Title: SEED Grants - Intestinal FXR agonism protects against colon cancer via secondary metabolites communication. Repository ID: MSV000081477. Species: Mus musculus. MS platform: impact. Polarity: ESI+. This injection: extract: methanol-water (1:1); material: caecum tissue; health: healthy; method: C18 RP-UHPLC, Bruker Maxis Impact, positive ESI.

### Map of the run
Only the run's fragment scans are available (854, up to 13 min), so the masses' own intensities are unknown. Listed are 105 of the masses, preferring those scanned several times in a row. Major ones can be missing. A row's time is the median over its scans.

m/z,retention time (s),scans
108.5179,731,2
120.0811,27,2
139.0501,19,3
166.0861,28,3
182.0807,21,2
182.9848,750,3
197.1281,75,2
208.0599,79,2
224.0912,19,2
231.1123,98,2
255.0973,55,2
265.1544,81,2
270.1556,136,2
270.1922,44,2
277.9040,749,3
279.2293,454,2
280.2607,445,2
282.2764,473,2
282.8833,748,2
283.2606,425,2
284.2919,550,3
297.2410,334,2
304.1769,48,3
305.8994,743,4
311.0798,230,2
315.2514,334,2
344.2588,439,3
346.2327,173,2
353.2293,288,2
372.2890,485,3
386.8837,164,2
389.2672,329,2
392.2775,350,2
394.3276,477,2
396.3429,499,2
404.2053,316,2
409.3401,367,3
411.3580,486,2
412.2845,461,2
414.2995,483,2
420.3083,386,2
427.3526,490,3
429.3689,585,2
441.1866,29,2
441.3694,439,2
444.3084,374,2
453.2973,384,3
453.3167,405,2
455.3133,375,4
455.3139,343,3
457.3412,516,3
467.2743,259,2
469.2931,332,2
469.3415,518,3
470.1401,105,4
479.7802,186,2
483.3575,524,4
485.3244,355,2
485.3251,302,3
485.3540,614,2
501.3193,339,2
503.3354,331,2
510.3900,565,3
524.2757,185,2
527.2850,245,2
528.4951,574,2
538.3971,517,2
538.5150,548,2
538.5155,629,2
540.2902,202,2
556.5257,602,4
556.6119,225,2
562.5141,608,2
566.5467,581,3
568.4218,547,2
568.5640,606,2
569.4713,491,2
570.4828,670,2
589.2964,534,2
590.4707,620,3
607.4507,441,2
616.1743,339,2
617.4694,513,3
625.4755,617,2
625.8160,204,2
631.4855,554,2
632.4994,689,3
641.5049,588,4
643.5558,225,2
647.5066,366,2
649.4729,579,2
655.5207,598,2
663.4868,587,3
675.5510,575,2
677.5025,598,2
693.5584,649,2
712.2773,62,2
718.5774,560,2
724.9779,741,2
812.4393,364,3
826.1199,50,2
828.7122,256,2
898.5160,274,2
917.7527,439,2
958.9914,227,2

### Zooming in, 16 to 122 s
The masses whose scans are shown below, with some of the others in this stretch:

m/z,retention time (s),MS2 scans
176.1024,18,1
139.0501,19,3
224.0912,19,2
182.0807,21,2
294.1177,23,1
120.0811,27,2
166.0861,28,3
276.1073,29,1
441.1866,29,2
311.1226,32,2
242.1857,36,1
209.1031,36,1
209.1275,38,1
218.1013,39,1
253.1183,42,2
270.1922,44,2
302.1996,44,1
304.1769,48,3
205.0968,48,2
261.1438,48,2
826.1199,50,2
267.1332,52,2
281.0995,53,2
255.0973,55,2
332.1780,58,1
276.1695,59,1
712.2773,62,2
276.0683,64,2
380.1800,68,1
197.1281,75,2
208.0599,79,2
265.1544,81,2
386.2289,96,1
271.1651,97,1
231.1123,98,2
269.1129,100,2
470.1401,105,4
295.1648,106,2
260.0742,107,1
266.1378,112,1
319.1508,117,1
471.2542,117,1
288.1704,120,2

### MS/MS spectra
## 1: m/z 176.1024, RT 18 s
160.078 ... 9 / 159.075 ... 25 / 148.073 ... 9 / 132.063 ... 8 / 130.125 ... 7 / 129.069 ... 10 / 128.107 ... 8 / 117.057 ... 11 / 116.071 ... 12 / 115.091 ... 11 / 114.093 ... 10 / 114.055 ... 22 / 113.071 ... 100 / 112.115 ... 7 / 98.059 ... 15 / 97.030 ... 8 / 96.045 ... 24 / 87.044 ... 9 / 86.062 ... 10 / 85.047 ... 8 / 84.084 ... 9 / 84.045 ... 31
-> C6H14N3O3+; most likely C6H13N3O3 as [M+H]+. No structure assigned. Confidence 0.98.
Possible structures for C6H13N3O3 [M+H]+ (probability):
- Citrulline, NC(=O)NCCCC(N)C(=O)O (0.38)
- none of these (0.62)

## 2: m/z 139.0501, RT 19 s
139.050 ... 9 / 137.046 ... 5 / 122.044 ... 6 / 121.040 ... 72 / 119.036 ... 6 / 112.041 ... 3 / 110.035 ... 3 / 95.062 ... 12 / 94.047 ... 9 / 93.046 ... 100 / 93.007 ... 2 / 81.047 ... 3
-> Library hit: Urocanic acid; C6H6N2O2; [M+H]+; O=C(O)C=Cc1c[nH]cn1.

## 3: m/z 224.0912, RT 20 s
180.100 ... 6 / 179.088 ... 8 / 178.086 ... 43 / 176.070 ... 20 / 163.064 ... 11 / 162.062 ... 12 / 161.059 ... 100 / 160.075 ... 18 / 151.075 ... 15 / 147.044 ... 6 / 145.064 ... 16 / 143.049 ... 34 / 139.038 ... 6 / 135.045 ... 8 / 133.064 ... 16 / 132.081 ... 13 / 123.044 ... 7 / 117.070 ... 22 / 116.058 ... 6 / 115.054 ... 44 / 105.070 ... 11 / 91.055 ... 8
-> C11H14NO4+; most likely C11H13NO4 as [M+H]+. No structure assigned. Confidence 0.98.
Possible structures for C11H13NO4 [M+H]+ (probability):
- CC1(C(=O)O)NCCc2cc(O)c(O)cc21 (0.33)
- CC1NC(C(=O)O)Cc2cc(O)c(O)cc21 (0.17)
- none of these (0.50)

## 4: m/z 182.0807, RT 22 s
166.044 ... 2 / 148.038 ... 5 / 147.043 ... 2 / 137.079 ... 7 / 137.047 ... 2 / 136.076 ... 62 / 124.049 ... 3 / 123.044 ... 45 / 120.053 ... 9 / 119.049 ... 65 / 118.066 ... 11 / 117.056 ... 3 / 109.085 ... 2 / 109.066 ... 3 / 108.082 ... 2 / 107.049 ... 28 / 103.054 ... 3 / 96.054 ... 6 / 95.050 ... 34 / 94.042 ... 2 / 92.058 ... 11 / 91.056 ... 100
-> Level 2: Tyrosine | C9H11NO3 | [M+H]+ | NC(Cc1ccc(O)cc1)C(=O)O Could also be 3-Hydroxyphenylalanine (NC(Cc1cccc(O)c1)C(=O)O).

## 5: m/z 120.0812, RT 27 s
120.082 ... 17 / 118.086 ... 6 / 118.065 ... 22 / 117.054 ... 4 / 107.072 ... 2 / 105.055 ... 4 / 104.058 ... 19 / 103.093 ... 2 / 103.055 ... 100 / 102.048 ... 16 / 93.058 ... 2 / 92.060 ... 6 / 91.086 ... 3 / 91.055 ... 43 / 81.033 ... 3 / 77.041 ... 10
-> Composition C8H10N+; not identified further. Confidence 0.92.

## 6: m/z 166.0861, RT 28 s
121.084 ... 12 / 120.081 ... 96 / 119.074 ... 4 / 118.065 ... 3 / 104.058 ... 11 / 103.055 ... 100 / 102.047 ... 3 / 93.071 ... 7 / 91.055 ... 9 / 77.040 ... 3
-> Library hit: Phenylalanine; C9H11NO2; [M+H]+; NC(Cc1ccccc1)C(=O)O.

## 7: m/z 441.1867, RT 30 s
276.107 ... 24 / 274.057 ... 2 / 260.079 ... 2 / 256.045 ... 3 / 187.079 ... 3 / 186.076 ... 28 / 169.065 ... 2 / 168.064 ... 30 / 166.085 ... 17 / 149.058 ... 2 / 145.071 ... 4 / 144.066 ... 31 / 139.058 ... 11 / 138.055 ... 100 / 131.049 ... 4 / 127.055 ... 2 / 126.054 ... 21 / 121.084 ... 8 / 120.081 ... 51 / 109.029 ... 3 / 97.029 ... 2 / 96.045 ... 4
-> C20H29N2O9+; most likely C20H28N2O9 as [M+H]+. No structure assigned. Confidence 0.98.

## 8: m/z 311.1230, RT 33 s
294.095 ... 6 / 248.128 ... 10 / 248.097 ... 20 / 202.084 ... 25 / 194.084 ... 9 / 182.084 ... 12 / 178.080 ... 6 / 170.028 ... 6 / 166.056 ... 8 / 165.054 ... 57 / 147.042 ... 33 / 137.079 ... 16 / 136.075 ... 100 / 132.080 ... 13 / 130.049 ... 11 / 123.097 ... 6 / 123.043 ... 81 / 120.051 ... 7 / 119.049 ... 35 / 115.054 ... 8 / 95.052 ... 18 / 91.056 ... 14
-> [M+H]+ of C14H18N2O6. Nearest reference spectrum Glutamyltyrosine, NC(CCC(=O)NC(Cc1ccc(O)cc1)C(=O)O)C(=O)O; the fit is partial, so an isomer is as likely.

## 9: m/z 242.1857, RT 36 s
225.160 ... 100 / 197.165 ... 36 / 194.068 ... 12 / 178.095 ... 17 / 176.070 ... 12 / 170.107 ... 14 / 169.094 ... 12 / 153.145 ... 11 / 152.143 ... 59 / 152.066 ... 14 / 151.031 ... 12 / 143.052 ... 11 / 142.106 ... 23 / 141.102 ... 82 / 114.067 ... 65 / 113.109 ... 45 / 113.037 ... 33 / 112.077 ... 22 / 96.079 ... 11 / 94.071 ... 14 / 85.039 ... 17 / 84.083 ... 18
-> C12H24N3O2+; most likely C12H23N3O2 as [M+H]+. No structure assigned. A better scan would help confirm this. Confidence 0.80.
Possible structures for C12H23N3O2 [M+H]+ (probability):
- 3-(4-aminobutyl)-6-(2-methylpropyl)piperazine-2,5-dione, CC(C)CC1NC(=O)C(CCCCN)NC1=O (0.24)
- 3-(4-aminobutyl)-6-[(2S)-butan-2-yl]piperazine-2,5-dione, CCC(C)C1NC(=O)C(CCCCN)NC1=O (in silico) (0.07)
- none of these (0.69)

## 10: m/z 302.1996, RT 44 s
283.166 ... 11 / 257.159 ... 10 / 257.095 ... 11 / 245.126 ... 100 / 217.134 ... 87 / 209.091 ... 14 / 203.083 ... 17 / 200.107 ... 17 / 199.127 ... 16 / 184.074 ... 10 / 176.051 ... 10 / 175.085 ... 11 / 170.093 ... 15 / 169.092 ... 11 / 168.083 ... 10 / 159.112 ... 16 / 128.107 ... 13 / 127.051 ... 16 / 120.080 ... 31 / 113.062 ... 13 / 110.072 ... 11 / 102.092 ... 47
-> No confident match or formula.

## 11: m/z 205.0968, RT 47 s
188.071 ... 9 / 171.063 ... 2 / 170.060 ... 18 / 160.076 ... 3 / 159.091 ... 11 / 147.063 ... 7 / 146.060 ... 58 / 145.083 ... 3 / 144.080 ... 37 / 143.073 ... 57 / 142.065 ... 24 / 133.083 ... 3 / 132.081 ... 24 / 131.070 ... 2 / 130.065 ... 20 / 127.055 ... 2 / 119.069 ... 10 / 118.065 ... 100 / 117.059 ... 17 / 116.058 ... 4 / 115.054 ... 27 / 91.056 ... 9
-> C11H12N2O2, seen as [M+H]+. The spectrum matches Tryptophan, NC(Cc1c[nH]c2ccccc12)C(=O)O (MSI level 2).

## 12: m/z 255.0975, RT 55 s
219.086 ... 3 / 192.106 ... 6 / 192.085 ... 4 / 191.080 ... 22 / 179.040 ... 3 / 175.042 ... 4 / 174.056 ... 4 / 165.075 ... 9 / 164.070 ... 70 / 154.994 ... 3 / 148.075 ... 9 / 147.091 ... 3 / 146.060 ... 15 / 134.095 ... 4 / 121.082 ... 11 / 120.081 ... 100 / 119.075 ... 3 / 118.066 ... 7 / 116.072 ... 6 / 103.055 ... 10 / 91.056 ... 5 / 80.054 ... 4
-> Composition C11H15N2O5+; not identified further. Confidence 0.98.

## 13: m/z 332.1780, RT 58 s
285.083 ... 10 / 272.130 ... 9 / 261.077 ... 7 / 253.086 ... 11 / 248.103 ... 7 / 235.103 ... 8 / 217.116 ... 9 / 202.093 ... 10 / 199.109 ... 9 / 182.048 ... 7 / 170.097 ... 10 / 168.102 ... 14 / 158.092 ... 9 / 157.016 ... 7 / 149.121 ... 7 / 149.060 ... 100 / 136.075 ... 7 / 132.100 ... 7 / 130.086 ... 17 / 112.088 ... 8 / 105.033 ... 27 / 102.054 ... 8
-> Small ions: 102.054 C4H8NO2+.

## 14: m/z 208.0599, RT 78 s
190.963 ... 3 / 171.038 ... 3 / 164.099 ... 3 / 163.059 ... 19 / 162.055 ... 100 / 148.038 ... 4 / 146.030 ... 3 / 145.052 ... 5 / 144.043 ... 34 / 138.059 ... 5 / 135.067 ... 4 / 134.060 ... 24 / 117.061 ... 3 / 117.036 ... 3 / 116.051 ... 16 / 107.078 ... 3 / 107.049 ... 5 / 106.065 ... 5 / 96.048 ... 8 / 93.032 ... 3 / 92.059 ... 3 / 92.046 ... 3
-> C10H10NO4+; most likely C10H9NO4 as [M+H]+. No structure assigned. Confidence 0.97. Likely class: Indoles and derivatives.
Possible structures for C10H9NO4 [M+H]+ (probability):
- 2-(7-hydroxy-2-oxo-1,3-dihydroindol-3-yl)acetic acid, O=C(O)CC1C(=O)Nc2c(O)cccc21 (0.14)
- 2-(6-hydroxy-2-oxo-1,3-dihydroindol-3-yl)acetic acid, O=C(O)CC1C(=O)Nc2cc(O)ccc21 (0.05)
- 2-(5-hydroxy-2-oxo-1,3-dihydroindol-3-yl)acetic acid, O=C(O)CC1C(=O)Nc2ccc(O)cc21 (in silico) (0.03)
- none of these (0.78)

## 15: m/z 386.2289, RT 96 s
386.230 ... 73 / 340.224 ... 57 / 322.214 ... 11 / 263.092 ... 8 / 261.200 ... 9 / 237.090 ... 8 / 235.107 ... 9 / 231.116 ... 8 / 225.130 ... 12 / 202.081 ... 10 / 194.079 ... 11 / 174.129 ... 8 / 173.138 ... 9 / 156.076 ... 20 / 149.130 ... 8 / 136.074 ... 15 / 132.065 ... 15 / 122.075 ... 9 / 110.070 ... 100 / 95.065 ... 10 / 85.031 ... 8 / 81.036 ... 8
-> Best ion formula, uncertain: C18H32N3O6+. A better scan would help confirm this. Confidence 0.69.

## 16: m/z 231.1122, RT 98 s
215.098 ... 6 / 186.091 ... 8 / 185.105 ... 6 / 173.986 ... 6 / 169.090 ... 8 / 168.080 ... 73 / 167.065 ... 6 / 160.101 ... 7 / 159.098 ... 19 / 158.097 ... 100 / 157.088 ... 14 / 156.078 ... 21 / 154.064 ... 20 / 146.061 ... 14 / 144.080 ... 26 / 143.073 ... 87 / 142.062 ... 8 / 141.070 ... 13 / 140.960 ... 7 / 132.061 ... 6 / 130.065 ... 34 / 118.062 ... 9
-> Formula C13H14N2O2, ion [M+H]+. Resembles Tetrahydroharman-3-carboxylic acid (CC1NC(C(=O)O)Cc2c1[nH]c1ccccc21) but not peak for peak; possibly an isomer.

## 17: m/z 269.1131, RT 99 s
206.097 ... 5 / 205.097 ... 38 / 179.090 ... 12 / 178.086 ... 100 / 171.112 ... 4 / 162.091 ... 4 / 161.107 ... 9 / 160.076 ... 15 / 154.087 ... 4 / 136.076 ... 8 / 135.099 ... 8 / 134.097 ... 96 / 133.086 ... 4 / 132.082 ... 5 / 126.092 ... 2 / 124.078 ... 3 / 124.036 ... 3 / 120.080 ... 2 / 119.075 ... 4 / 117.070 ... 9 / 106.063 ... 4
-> C12H17N2O5+; most likely C12H16N2O5 as [M+H]+. No structure assigned. Confidence 0.92.
Possible structures for C12H16N2O5 [M+H]+ (probability):
- NC(CCCCn1c(C=O)ccc1C(=O)O)C(=O)O (in silico) (0.19)
- none of these (0.81)

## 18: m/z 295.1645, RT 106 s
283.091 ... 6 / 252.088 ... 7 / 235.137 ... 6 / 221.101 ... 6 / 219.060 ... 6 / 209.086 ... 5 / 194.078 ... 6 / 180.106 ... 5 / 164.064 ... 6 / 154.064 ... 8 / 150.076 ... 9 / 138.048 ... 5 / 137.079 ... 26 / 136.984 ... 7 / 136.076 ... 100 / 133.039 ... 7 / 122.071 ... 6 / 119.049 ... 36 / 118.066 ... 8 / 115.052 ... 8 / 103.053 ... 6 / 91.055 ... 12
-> C15H23N2O4+; most likely C15H22N2O4 as [M+H]+. No structure assigned. Confidence 0.91.

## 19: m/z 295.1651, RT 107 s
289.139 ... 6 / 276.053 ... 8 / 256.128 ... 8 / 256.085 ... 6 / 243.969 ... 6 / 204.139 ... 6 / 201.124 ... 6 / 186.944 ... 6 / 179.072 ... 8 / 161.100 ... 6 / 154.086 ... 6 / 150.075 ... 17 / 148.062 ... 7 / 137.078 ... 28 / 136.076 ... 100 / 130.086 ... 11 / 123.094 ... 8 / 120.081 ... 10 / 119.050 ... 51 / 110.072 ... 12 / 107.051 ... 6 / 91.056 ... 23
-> C15H23N2O4+; most likely C15H22N2O4 as [M+H]+. No structure assigned. Confidence 0.89. Likely class: Carboxylic acids and derivatives.

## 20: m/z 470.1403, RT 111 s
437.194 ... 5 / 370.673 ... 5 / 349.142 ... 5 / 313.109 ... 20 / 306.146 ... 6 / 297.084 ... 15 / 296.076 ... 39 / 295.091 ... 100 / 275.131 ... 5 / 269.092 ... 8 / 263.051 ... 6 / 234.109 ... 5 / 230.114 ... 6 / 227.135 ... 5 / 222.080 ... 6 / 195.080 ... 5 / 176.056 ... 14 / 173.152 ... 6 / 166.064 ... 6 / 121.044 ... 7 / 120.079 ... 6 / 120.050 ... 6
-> Best ion formula, uncertain: C20H20N7O7+. Confidence 0.59.
Possible structures for C20H19N7O7 [M+H]+ (probability):
- N=c1nc(O)c2nc(CN(C=O)c3ccc(C(=O)NC(CCC(=O)O)C(=O)O)cc3)cnc2[nH]1 (0.40)
- none of these (0.60)

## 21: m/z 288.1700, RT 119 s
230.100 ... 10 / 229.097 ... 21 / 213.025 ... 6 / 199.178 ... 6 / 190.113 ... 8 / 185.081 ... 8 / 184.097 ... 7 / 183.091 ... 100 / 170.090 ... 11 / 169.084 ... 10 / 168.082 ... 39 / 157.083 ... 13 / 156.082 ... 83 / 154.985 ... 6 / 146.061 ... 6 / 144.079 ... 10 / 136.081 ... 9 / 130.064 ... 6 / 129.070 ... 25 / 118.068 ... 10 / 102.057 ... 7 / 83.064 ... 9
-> Best ion formula, uncertain: C16H22N3O2+. Confidence 0.62.

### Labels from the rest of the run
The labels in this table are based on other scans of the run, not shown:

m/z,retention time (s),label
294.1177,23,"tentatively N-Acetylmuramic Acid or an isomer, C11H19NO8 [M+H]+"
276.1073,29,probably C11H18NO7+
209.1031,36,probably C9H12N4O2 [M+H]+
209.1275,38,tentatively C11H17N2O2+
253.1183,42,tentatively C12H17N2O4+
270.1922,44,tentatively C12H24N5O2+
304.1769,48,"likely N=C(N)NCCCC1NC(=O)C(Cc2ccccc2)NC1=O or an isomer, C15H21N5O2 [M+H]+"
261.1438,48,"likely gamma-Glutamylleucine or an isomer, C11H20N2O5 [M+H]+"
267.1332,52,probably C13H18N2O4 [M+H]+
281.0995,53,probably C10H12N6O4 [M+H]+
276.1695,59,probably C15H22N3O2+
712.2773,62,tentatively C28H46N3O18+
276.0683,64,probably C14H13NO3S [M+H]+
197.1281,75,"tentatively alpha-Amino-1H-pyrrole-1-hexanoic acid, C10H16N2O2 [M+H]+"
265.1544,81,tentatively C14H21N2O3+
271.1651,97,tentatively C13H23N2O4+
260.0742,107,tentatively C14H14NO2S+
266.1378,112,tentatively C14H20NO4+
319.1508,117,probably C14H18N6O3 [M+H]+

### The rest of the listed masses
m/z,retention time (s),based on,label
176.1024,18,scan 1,probably C6H13N3O3 [M+H]+
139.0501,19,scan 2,"putatively Urocanic acid, C6H6N2O2 [M+H]+"
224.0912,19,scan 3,probably C11H13NO4 [M+H]+
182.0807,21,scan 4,"putatively Tyrosine or an isomer, C9H11NO3 [M+H]+"
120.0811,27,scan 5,C8H10N+
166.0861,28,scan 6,"putatively Phenylalanine, C9H11NO2 [M+H]+"
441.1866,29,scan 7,probably C20H28N2O9 [M+H]+
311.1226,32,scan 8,"tentatively Glutamyltyrosine or an isomer, C14H18N2O6 [M+H]+"
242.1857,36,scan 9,probably C12H23N3O2 [M+H]+
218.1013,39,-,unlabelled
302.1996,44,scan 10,unlabelled
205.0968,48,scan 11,"putatively Tryptophan, C11H12N2O2 [M+H]+"
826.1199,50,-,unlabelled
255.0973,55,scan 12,C11H15N2O5+
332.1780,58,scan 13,unlabelled
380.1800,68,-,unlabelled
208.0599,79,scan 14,probably C10H9NO4 [M+H]+
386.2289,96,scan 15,tentatively C18H32N3O6+
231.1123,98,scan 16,"tentatively Tetrahydroharman-3-carboxylic acid or an isomer, C13H14N2O2 [M+H]+"
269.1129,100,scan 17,probably C12H16N2O5 [M+H]+
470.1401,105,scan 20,tentatively C20H20N7O7+
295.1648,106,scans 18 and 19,probably C15H22N2O4 [M+H]+
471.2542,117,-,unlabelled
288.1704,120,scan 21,tentatively C16H22N3O2+